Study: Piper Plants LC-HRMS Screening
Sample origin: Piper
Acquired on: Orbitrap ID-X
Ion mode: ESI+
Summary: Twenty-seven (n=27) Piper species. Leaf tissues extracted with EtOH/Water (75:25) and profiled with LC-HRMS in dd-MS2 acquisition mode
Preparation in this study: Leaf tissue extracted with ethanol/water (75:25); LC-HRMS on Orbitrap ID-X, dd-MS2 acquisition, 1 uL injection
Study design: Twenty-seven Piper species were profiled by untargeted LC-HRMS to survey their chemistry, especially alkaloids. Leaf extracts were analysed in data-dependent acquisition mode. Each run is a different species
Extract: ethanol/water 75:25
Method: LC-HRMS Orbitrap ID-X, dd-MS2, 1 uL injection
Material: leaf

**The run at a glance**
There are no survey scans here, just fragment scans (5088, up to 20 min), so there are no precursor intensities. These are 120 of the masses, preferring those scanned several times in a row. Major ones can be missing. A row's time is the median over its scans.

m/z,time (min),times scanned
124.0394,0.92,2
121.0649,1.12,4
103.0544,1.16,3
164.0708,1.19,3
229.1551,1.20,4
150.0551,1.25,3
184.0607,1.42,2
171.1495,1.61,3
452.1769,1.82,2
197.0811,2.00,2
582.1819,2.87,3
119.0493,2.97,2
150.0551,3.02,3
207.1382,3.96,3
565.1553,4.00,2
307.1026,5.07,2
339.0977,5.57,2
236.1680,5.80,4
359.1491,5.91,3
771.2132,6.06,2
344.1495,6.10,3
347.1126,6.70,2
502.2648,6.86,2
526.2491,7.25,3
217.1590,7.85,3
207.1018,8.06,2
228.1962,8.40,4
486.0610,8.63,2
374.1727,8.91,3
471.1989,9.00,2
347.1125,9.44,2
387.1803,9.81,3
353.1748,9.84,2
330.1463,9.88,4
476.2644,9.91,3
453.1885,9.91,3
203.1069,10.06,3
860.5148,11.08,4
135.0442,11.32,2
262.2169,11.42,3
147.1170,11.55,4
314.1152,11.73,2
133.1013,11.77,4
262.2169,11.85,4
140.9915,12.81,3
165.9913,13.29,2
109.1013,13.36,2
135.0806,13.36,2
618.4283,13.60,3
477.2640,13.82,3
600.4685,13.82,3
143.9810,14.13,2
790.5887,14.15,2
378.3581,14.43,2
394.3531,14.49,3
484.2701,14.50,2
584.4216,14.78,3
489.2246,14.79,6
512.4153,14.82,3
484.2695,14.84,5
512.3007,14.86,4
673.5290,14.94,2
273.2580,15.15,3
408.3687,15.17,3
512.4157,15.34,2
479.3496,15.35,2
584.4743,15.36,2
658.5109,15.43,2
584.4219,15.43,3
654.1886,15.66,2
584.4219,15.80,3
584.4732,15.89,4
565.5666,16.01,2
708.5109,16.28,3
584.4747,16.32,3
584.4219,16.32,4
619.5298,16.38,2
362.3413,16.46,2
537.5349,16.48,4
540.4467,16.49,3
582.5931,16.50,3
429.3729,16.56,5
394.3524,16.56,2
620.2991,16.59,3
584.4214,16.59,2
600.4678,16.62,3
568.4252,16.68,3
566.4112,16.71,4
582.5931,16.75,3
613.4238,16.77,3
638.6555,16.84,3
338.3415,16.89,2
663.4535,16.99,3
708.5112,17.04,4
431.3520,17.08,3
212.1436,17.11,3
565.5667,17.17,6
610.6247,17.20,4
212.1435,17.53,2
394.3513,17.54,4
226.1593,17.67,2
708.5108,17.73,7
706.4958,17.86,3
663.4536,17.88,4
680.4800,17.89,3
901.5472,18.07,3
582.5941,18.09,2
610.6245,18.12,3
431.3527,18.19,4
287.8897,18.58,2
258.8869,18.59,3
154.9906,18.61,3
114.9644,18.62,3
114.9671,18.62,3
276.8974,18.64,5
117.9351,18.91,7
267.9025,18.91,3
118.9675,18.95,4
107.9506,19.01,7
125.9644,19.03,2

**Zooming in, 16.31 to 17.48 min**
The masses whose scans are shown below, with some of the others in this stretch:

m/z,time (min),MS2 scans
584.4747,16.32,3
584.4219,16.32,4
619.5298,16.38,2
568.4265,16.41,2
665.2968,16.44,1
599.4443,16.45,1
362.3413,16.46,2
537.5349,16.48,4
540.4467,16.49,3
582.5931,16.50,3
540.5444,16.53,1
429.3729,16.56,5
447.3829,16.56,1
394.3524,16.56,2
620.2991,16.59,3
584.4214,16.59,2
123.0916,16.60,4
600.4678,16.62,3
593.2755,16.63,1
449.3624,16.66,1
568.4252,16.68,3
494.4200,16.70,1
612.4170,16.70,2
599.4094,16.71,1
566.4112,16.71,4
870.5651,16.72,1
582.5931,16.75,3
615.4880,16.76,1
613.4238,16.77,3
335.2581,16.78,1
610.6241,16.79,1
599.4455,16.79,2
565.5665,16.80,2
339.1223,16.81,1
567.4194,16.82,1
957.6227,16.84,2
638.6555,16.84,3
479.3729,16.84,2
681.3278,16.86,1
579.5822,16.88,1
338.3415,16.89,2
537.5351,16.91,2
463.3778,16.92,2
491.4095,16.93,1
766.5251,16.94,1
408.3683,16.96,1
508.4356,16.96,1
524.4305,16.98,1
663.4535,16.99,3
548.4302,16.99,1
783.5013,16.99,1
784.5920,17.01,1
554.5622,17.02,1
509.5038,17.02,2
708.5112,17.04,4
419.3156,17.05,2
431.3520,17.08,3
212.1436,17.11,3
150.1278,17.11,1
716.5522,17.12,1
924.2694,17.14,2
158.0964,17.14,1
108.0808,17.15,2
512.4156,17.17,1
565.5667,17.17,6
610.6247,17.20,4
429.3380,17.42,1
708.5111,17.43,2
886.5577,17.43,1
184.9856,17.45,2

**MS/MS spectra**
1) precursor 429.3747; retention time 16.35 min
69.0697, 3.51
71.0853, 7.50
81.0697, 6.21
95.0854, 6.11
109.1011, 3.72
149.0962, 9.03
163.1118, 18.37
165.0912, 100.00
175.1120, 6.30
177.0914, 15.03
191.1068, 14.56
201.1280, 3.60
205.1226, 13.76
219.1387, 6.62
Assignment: The ion is C29H49O2+. Confidence 0.99. Likely class: Prenol lipids.
Fragment ions: 219.1387: C14H19O2+ | 205.1226: C13H17O2+ | 191.1068: C12H15O2+ | 177.0914: C11H13O2+ | 175.1120: C12H15O+ | 165.0912: C10H13O2+ | 163.1118: C11H15O+ | 149.0962: C10H13O+ | 95.0854: C7H11+ | 81.0697: C6H9+ | 71.0853: C5H11+
Possible structures (probability): 12% Cc1c(C)c2c(c(C)c1O)C=CC(C)(CCCC(C)CCCC(C)CCCC(C)C)O2 as [M+H]+ | 9% Tocopherylquinone, CC1=C(C)C(=O)C(CCC(C)(O)CCCC(C)CCCC(C)CCCC(C)C)=C(C)C1=O as [M+H-H2O]+ | 4% Cc1c(C)c2c(c(C)c1O)CCC(C)(CCCC(C)CCCC(C)CCCC(C)(C)O)O2 as [M+H-H2O]+ | 3% 13-hydroxy-alpha-tocopherol, Cc1c(C)c2c(c(C)c1O)CCC(C)(CCCC(C)CCCC(C)CCCC(C)CO)O2 as [M+H-H2O]+ | 72% none of these

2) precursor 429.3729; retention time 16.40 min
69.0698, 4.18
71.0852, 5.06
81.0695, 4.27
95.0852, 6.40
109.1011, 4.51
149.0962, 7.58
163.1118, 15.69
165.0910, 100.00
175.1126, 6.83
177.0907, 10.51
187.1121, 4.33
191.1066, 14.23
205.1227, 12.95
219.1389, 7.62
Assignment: The ion is C29H49O2+. Confidence 0.99. Likely class: Prenol lipids.
Fragment ions: 205.1227: C13H17O2+ | 191.1066: C12H15O2+ | 187.1121: C13H15O+ | 177.0907: C11H13O2+ | 175.1126: C12H15O+ | 165.0910: C10H13O2+ | 163.1118: C11H15O+ | 149.0962: C10H13O+ | 109.1011: C8H13+ | 95.0852: C7H11+ | 81.0695: C6H9+ | 71.0852: C5H11+ | 69.0698: C5H9+
Possible structures (probability): 12% Cc1c(C)c2c(c(C)c1O)C=CC(C)(CCCC(C)CCCC(C)CCCC(C)C)O2 as [M+H]+ | 9% Tocopherylquinone, CC1=C(C)C(=O)C(CCC(C)(O)CCCC(C)CCCC(C)CCCC(C)C)=C(C)C1=O as [M+H-H2O]+ | 4% Cc1c(C)c2c(c(C)c1O)CCC(C)(CCCC(C)CCCC(C)CCCC(C)(C)O)O2 as [M+H-H2O]+ | 3% 13-hydroxy-alpha-tocopherol, Cc1c(C)c2c(c(C)c1O)CCC(C)(CCCC(C)CCCC(C)CCCC(C)CO)O2 as [M+H-H2O]+ | 72% none of these

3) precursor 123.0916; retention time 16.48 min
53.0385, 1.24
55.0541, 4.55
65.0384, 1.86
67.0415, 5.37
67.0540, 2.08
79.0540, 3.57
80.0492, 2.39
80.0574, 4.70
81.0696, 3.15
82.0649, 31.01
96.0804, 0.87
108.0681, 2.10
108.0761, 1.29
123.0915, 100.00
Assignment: Level 3: C7H10N2 | [M+H]+ | 2,3,5-Trimethylpyrazine or isomer | Cc1cnc(C)c(C)n1.
Fragment ions: 123.0915: C7H11N2+ precursor | 96.0804: C6H10N+ loss of HCN | 82.0649: C5H8N+ loss of C2H3N | 80.0492: C5H6N+ loss of C2H5N | 55.0541: C4H7+ loss of C3H4N2 | 53.0385: C4H5+ loss of C3H6N2

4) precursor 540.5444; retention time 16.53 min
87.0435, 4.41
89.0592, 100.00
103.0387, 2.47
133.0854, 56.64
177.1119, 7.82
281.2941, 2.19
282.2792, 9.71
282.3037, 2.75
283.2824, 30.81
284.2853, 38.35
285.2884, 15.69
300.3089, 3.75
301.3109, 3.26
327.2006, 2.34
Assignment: Fragments with one fitting formula: 133.0854 C6H13O3+, 89.0592 C4H9O2+. Often a marker: 133.0854 (polyethylene glycol unit), 89.0592 (polyethylene glycol unit); isomers are possible.

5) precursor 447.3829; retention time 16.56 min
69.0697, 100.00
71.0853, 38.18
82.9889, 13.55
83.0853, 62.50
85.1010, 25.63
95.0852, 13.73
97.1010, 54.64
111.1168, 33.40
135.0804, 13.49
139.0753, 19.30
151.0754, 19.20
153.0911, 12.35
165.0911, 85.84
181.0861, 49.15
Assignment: Tentative composition C29H51O3+. This ion alone may not settle the call. Confidence 0.77.
Fragment ions: 181.0861: C10H13O3+ | 165.0911: C10H13O2+ | 153.0911: C9H13O2+ | 151.0754: C9H11O2+ | 139.0753: C8H11O2+ | 135.0804: C9H11O+ | 111.1168: C8H15+ | 97.1010: C7H13+ | 95.0852: C7H11+ | 85.1010: C6H13+ | 83.0853: C6H11+ | 71.0853: C5H11+ | 69.0697: C5H9+

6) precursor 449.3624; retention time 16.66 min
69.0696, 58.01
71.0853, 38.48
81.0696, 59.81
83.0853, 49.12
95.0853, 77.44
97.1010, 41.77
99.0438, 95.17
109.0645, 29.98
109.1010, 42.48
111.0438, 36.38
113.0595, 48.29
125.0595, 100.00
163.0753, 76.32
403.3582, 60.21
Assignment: Tentative composition C28H49O4+. Confidence 0.80.
Fragment ions: 163.0753: C10H11O2+ | 125.0595: C7H9O2+ | 113.0595: C6H9O2+ | 111.0438: C6H7O2+ | 109.1010: C8H13+ | 109.0645: C7H9O+ | 99.0438: C5H7O2+ | 97.1010: C7H13+ | 95.0853: C7H11+ | 83.0853: C6H11+ | 81.0696: C6H9+ | 71.0853: C5H11+ | 69.0696: C5H9+

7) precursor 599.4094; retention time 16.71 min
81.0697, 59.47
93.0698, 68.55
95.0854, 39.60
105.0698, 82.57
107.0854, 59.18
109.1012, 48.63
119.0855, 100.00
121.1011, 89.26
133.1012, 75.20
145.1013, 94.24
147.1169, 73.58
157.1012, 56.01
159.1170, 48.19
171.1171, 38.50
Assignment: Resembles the [M+H]+ spectrum of Astaxanthin (CC(C=CC=C(C)C=CC1C(C)C(=O)C(=O)CC1(C)C)=CC=CC=C(C)C=CC=C(C)C=CC1C(C)C(=O)C(=O)CC1(C)C, m/z 597.3938); the precursor differs by +H2. Likely C40H54O4, observed as [M+H]+. Likely change: two more hydrogens (a reduced form). The link is tentative.
Fragment ions: 171.1171: C13H15+ | 159.1170: C12H15+ | 157.1012: C12H13+ | 147.1169: C11H15+ | 145.1013: C11H13+ | 133.1012: C10H13+ | 121.1011: C9H13+ | 119.0855: C9H11+ | 109.1012: C8H13+ | 107.0854: C8H11+ | 105.0698: C8H9+ | 95.0854: C7H11+ | 93.0698: C7H9+ | 81.0697: C6H9+

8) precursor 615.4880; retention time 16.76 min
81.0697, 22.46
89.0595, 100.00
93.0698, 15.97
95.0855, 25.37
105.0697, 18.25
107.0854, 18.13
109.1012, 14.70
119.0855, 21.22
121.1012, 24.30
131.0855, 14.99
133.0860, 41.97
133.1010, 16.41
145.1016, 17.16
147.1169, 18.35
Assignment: Fragments with one fitting formula: 147.1169 C11H15+, 145.1016 C11H13+, 133.1010 C10H13+, 133.0860 C6H13O3+, 131.0855 C10H11+, 121.1012 C9H13+, 119.0855 C9H11+, 109.1012 C8H13+, 107.0854 C8H11+, 105.0697 C8H9+, 95.0855 C7H11+, 93.0698 C7H9+, 89.0595 C4H9O2+, 81.0697 C6H9+. Often a marker: 133.0860 (polyethylene glycol unit), 89.0595 (polyethylene glycol unit); isomers are possible.

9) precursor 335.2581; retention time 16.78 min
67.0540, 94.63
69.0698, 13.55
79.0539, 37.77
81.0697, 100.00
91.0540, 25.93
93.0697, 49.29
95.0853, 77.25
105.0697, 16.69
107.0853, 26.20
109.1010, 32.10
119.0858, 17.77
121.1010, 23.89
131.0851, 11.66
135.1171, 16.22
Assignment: The ion is C21H35O3+. Confidence 1.00.
Fragment ions: 135.1171: C10H15+ | 131.0851: C10H11+ | 121.1010: C9H13+ | 119.0858: C9H11+ | 109.1010: C8H13+ | 107.0853: C8H11+ | 105.0697: C8H9+ | 95.0853: C7H11+ | 93.0697: C7H9+ | 91.0540: C7H7+ | 81.0697: C6H9+ | 79.0539: C6H7+ | 69.0698: C5H9+ | 67.0540: C5H7+

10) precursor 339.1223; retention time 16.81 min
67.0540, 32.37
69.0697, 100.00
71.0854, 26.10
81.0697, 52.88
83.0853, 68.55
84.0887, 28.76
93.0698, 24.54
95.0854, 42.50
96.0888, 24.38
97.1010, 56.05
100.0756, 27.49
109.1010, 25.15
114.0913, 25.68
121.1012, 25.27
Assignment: Formula candidates: C12H23N2O7S+ 0.39. Fragments with one fitting formula: 121.1012 C9H13+, 114.0913 C6H12NO+, 109.1010 C8H13+, 100.0756 C5H10NO+, 97.1010 C7H13+, 95.0854 C7H11+, 93.0698 C7H9+, 83.0853 C6H11+, 81.0697 C6H9+, 71.0854 C5H11+, 69.0697 C5H9+, 67.0540 C5H7+.

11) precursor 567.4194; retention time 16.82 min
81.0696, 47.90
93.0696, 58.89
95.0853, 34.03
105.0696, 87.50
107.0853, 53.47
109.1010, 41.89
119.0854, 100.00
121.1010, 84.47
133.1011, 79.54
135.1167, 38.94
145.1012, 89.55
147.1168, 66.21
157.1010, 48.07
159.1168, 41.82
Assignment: The ion is C40H55O2+. Confidence 1.00. Likely class: Prenol lipids.
Fragment ions: 159.1168: C12H15+ | 157.1010: C12H13+ | 147.1168: C11H15+ | 145.1012: C11H13+ | 135.1167: C10H15+ | 133.1011: C10H13+ | 121.1010: C9H13+ | 119.0854: C9H11+ | 109.1010: C8H13+ | 107.0853: C8H11+ | 105.0696: C8H9+ | 95.0853: C7H11+ | 93.0696: C7H9+ | 81.0696: C6H9+

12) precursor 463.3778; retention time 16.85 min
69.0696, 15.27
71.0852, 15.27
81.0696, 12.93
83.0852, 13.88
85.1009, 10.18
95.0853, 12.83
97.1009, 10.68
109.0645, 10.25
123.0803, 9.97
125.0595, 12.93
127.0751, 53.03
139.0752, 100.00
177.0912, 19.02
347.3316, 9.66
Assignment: C29H51O4+; most likely C29H50O4 as [M+H]+. No structure assigned. Confidence 0.86.
Fragment ions: 347.3316: C24H43O+ | 177.0912: C11H13O2+ | 139.0752: C8H11O2+ | 127.0751: C7H11O2+ | 125.0595: C7H9O2+ | 123.0803: C8H11O+ | 109.0645: C7H9O+ | 97.1009: C7H13+ | 95.0853: C7H11+ | 85.1009: C6H13+ | 83.0852: C6H11+ | 81.0696: C6H9+ | 71.0852: C5H11+ | 69.0696: C5H9+
Possible structures for C29H50O4 [M+H]+ (probability): 15% Alpha-Tocospiro A, CC(=O)C1(O)C(C)=C(C)C(=O)C12CCC(C)(CCCC(C)CCCC(C)CCCC(C)C)O2 | 9% CC(=O)C12OC(C)(CCCC(C)CCCC(C)CCCC(C)C)CCC1(O)C(=O)C(C)=C2C | 5% CC1=C(CCC(C)(O)CCCC(C)CCCC(C)CCCC(C)C)C(=O)C2(C)OC2(C)C1=O | 4% CC1=C(C)C(=O)C2(C)OC(C)(CCCC(C)CCCC(C)CCCC(C)C)CCC2(O)C1=O | 4% CC1=C(C)C(=O)C2(CCC(C)(O)CCCC(C)CCCC(C)CCCC(C)C)OC2(C)C1=O | 63% none of these

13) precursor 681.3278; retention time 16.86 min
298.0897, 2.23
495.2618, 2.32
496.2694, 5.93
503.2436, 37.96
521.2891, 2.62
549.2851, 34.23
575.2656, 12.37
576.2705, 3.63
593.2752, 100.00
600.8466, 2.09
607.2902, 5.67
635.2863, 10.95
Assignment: Neutral losses: C2H6O to 635.2863, C5H8O4 to 549.2851.

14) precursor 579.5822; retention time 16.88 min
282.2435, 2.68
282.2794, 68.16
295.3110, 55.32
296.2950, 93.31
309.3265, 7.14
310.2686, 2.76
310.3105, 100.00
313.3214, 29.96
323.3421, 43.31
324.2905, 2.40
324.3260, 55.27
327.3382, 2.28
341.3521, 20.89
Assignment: C37H75N2O2+; most likely C37H74N2O2 as [M+H]+. No structure assigned. Confidence 0.96. Likely class: Fatty Acyls.
Fragment ions: 341.3521: C21H45N2O+ | 324.3260: C21H42NO+ | 323.3421: C21H43N2+ | 313.3214: C19H41N2O+ | 310.3105: C20H40NO+ | 309.3265: C20H41N2+ | 296.2950: C19H38NO+ | 295.3110: C19H39N2+ | 282.2794: C18H36NO+

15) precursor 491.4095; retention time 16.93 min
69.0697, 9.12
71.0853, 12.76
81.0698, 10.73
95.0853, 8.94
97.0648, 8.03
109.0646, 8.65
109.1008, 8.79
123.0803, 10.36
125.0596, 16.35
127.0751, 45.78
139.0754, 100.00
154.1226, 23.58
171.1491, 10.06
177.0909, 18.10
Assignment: The ion is C31H55O4+. Confidence 0.96.
Fragment ions: 177.0909: C11H13O2+ | 139.0754: C8H11O2+ | 127.0751: C7H11O2+ | 125.0596: C7H9O2+ | 123.0803: C8H11O+ | 109.1008: C8H13+ | 109.0646: C7H9O+ | 97.0648: C6H9O+ | 95.0853: C7H11+ | 81.0698: C6H9+ | 71.0853: C5H11+ | 69.0697: C5H9+

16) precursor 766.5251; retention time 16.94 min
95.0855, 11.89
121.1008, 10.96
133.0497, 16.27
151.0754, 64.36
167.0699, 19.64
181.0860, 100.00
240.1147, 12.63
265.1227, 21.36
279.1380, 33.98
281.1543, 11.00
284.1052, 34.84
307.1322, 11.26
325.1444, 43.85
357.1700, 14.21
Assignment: Fragments with one fitting formula: 151.0754 C9H11O2+, 133.0497 C5H9O4+, 121.1008 C9H13+, 95.0855 C7H11+.

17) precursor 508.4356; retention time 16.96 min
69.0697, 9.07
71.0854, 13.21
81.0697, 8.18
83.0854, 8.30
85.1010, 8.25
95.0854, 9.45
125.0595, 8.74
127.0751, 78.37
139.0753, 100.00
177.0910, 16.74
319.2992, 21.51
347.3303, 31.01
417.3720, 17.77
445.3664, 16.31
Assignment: Tentative composition C31H58NO4+. Confidence 0.83.
Fragment ions: 445.3664: C29H49O3+ | 417.3720: C28H49O2+ loss of C3H9NO2 | 347.3303: C24H43O+ | 319.2992: C22H39O+ | 177.0910: C11H13O2+ | 139.0753: C8H11O2+ | 127.0751: C7H11O2+ | 125.0595: C7H9O2+ | 95.0854: C7H11+ | 85.1010: C6H13+ | 83.0854: C6H11+ | 81.0697: C6H9+ | 71.0854: C5H11+ | 69.0697: C5H9+

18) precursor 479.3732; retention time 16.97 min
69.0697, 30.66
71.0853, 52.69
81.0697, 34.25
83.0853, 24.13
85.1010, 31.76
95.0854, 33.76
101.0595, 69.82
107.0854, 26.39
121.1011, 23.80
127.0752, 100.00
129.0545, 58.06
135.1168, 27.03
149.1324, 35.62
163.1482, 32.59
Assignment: Tentative composition C29H51O5+. Confidence 0.77.
Fragment ions: 163.1482: C12H19+ | 149.1324: C11H17+ | 135.1168: C10H15+ | 129.0545: C6H9O3+ | 127.0752: C7H11O2+ | 121.1011: C9H13+ | 107.0854: C8H11+ | 101.0595: C5H9O2+ | 95.0854: C7H11+ | 85.1010: C6H13+ | 83.0853: C6H11+ | 81.0697: C6H9+ | 71.0853: C5H11+ | 69.0697: C5H9+

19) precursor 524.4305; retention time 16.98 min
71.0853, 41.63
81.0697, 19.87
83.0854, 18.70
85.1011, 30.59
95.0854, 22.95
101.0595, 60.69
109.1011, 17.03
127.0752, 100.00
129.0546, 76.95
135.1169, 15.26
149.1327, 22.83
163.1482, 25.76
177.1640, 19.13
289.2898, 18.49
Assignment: Tentative composition C31H58NO5+. Confidence 0.59.
Fragment ions: 289.2898: C21H37+ | 177.1640: C13H21+ | 163.1482: C12H19+ | 149.1327: C11H17+ | 135.1169: C10H15+ | 129.0546: C6H9O3+ | 127.0752: C7H11O2+ | 109.1011: C8H13+ | 101.0595: C5H9O2+ | 95.0854: C7H11+ | 85.1011: C6H13+ | 83.0854: C6H11+ | 81.0697: C6H9+ | 71.0853: C5H11+

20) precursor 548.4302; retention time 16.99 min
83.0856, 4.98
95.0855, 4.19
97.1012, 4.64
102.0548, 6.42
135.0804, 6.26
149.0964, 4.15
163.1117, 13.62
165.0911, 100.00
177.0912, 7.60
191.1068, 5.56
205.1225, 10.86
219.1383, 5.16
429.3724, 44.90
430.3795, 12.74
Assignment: Likely vitamin e succinate, Cc1c(C)c2c(c(C)c1OC(=O)CCC(=O)O)CCC(C)(CCCC(C)CCCC(C)CCCC(C)C)O2 or a close isomer (C33H54O5, [M+NH4]+). Confidence 0.83. Likely class: Prenol lipids.
Fragment ions: 430.3795: C29H50O2+• | 429.3724: C29H49O2+ | 219.1383: C14H19O2+ | 205.1225: C13H17O2+ | 191.1068: C12H15O2+ | 177.0912: C11H13O2+ | 165.0911: C10H13O2+ | 163.1117: C11H15O+ | 149.0964: C10H13O+ | 135.0804: C9H11O+ | 97.1012: C7H13+ | 95.0855: C7H11+ | 83.0856: C6H11+
Possible structures for C33H54O5 [M+NH4]+ (probability): 49% vitamin e succinate, Cc1c(C)c2c(c(C)c1OC(=O)CCC(=O)O)CCC(C)(CCCC(C)CCCC(C)CCCC(C)C)O2 | 10% CC(=O)Oc1c(C)c(C)c2c(c1C)CC(OC(C)=O)C(C)(CCCC(C)CCCC(C)CCCC(C)C)O2 | 7% COC(=O)CC(=O)Oc1c(C)c(C)c2c(c1C)CCC(C)(CCCC(C)CCCC(C)CCCC(C)C)O2 | 6% C=CC(O)OC(=O)Oc1c(C)c(C)c2c(c1C)CCC(C)(CCCC(C)CCCC(C)CCCC(C)C)O2 | 6% CCCCCCCCCCCCCCCCC(COC(C)=O)C1Cc2c(C)c(OC(C)=O)c(C)c(C)c2O1 | 22% none of these

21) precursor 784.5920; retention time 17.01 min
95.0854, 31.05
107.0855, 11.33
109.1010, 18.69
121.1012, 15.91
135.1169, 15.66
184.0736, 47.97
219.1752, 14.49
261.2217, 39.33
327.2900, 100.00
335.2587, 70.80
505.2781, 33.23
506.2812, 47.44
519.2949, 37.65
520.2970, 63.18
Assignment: Lipid: MGDG 17:0_18:3 (C44H78O10, [M+NH4]+).
Fragment ions: 335.2587: C21H35O3+ | 327.2900: C20H39O3+ | 261.2217: C18H29O+ | 219.1752: C15H23O+ | 135.1169: C10H15+ | 121.1012: C9H13+ | 109.1010: C8H13+ | 107.0855: C8H11+ | 95.0854: C7H11+

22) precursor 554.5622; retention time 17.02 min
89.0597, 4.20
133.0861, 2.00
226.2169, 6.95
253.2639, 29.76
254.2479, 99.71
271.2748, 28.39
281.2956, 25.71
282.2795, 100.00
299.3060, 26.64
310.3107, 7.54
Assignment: The ion is C34H72N3O2+. This ion alone may not settle the call. Confidence 0.92.
Fragment ions: 310.3107: C20H40NO+ | 299.3060: C18H39N2O+ | 282.2795: C18H36NO+ | 281.2956: C18H37N2+ | 271.2748: C16H35N2O+ | 254.2479: C16H32NO+ | 253.2639: C16H33N2+ | 226.2169: C14H28NO+

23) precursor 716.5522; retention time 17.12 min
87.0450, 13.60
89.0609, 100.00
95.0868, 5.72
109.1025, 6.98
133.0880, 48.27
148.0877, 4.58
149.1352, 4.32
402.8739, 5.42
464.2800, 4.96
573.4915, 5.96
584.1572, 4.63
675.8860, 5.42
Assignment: Tentative composition C36H78NO12+. This scan alone may not settle the call.

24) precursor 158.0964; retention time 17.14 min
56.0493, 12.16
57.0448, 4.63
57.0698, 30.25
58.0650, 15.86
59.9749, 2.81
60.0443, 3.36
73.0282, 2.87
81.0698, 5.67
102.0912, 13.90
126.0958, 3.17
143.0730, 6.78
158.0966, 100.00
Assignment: Tentative composition C11H12N+. May be an in-source fragment.

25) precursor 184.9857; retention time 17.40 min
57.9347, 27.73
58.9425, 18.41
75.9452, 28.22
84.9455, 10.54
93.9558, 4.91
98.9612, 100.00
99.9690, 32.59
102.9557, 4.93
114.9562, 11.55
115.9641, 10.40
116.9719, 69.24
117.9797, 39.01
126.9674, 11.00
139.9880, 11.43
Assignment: Likely inorganic or metal-containing ion. Confidence 0.80.

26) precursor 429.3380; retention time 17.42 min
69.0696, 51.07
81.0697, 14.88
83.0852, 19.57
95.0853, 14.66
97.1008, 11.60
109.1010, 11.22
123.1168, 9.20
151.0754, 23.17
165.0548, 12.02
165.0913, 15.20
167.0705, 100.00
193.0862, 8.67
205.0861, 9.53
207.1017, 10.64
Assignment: The ion is C28H45O3+. Confidence 0.99. Likely class: Prenol lipids.
Fragment ions: 207.1017: C12H15O3+ | 205.0861: C12H13O3+ | 193.0862: C11H13O3+ | 167.0705: C9H11O3+ | 165.0913: C10H13O2+ | 165.0548: C9H9O3+ | 151.0754: C9H11O2+ | 123.1168: C9H15+ | 109.1010: C8H13+ | 97.1008: C7H13+ | 95.0853: C7H11+ | 83.0852: C6H11+ | 81.0697: C6H9+ | 69.0696: C5H9+

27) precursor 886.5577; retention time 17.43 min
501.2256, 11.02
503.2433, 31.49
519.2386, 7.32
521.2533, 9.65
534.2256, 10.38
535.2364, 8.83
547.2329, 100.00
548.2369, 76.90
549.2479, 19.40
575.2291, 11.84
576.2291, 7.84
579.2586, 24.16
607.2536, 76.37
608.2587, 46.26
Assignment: [M+H]+ of C55H72N4O6; a weak lead is Pheophytin-b, C=Cc1c(C)c2cc3nc(c4c5[nH]c(cc6nc(cc1[nH]2)C(C=O)=C6CC)c(C)c5C(=O)C4C(=O)OC)C(CCC(=O)OCC=C(C)CCCC(C)CCCC(C)CCCC(C)C)C3C or something close to it. What was isolated is the M+1 isotope of that ion. Confidence 0.51.

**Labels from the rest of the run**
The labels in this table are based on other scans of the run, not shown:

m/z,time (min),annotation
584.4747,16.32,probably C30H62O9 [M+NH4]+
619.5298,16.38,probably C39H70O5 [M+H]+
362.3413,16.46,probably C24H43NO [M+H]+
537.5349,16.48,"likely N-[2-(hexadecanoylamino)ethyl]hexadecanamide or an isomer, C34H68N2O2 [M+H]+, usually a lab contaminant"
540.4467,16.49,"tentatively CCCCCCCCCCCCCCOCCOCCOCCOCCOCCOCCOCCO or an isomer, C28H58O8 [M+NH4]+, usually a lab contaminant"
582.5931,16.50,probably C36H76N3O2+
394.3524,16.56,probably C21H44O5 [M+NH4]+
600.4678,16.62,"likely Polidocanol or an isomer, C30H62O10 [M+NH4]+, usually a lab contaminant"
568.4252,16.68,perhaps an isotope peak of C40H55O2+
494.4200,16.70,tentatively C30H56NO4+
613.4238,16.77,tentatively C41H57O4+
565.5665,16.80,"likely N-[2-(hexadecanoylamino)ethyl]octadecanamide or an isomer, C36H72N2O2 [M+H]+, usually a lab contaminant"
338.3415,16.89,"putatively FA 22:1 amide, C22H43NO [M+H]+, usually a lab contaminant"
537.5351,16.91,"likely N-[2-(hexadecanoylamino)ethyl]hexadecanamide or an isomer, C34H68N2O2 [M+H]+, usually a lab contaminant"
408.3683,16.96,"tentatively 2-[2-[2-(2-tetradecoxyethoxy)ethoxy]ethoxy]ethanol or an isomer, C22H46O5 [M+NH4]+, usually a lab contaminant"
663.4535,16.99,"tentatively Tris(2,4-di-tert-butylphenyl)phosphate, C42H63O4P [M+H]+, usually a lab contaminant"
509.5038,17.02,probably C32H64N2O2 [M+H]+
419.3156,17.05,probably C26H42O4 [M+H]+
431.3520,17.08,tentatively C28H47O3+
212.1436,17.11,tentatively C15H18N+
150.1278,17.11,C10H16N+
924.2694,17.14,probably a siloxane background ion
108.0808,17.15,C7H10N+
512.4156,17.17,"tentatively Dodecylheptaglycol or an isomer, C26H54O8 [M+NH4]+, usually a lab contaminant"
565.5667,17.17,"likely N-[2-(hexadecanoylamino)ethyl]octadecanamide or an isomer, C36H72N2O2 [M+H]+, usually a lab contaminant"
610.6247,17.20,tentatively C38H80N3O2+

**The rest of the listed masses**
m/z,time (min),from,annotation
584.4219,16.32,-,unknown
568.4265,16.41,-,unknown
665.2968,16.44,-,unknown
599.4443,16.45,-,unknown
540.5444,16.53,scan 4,unknown
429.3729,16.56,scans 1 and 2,C29H49O2+
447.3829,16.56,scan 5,tentatively C29H51O3+
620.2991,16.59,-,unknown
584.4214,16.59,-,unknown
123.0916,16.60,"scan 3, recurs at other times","tentatively 2,3,5-Trimethylpyrazine or an isomer, C7H10N2 [M+H]+ (perhaps background, or a peak's tail)"
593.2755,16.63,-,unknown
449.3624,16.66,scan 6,tentatively C28H49O4+
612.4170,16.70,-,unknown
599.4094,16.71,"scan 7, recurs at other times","probably C40H54O4 [M+H]+ (perhaps background, or a peak's tail)"
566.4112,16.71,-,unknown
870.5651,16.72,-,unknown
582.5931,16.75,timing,"probably [M+NH4]+ of the molecule that gives 565.5665 (likely N-[2-(hexadecanoylamino)ethyl]octadecanamide or an isomer), usually a lab contaminant"
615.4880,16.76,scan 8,unknown
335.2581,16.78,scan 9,C21H35O3+
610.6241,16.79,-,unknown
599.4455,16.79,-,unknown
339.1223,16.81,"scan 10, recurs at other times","unknown (perhaps background, or a peak's tail)"
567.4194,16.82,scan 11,C40H55O2+
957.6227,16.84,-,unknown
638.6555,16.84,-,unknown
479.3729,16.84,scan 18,tentatively C29H51O5+
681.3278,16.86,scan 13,unknown
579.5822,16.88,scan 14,probably C37H74N2O2 [M+H]+
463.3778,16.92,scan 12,probably C29H50O4 [M+H]+
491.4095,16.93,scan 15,C31H55O4+
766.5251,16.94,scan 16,unknown
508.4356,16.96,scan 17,tentatively C31H58NO4+
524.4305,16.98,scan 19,tentatively C31H58NO5+
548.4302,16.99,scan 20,"likely vitamin e succinate or an isomer, C33H54O5 [M+NH4]+"
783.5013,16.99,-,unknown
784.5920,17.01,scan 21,"MGDG 17:0_18:3, C44H78O10 [M+NH4]+"
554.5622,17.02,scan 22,probably C34H72N3O2+
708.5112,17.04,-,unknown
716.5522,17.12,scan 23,tentatively C36H78NO12+
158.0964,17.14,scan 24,tentatively C11H12N+
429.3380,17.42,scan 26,C28H45O3+
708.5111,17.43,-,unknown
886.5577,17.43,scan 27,perhaps an isotope peak of C55H73N4O6+
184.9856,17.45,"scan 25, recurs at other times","probably an inorganic or metal-containing ion (perhaps background, or a peak's tail)"

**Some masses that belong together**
- At 16.80 min, 2 masses probably come from one molecule, likely N-[2-(hexadecanoylamino)ethyl]octadecanamide or an isomer (C36H72N2O2), usually a lab contaminant: 565.5665 [M+H]+ and 582.5931 [M+NH4]+.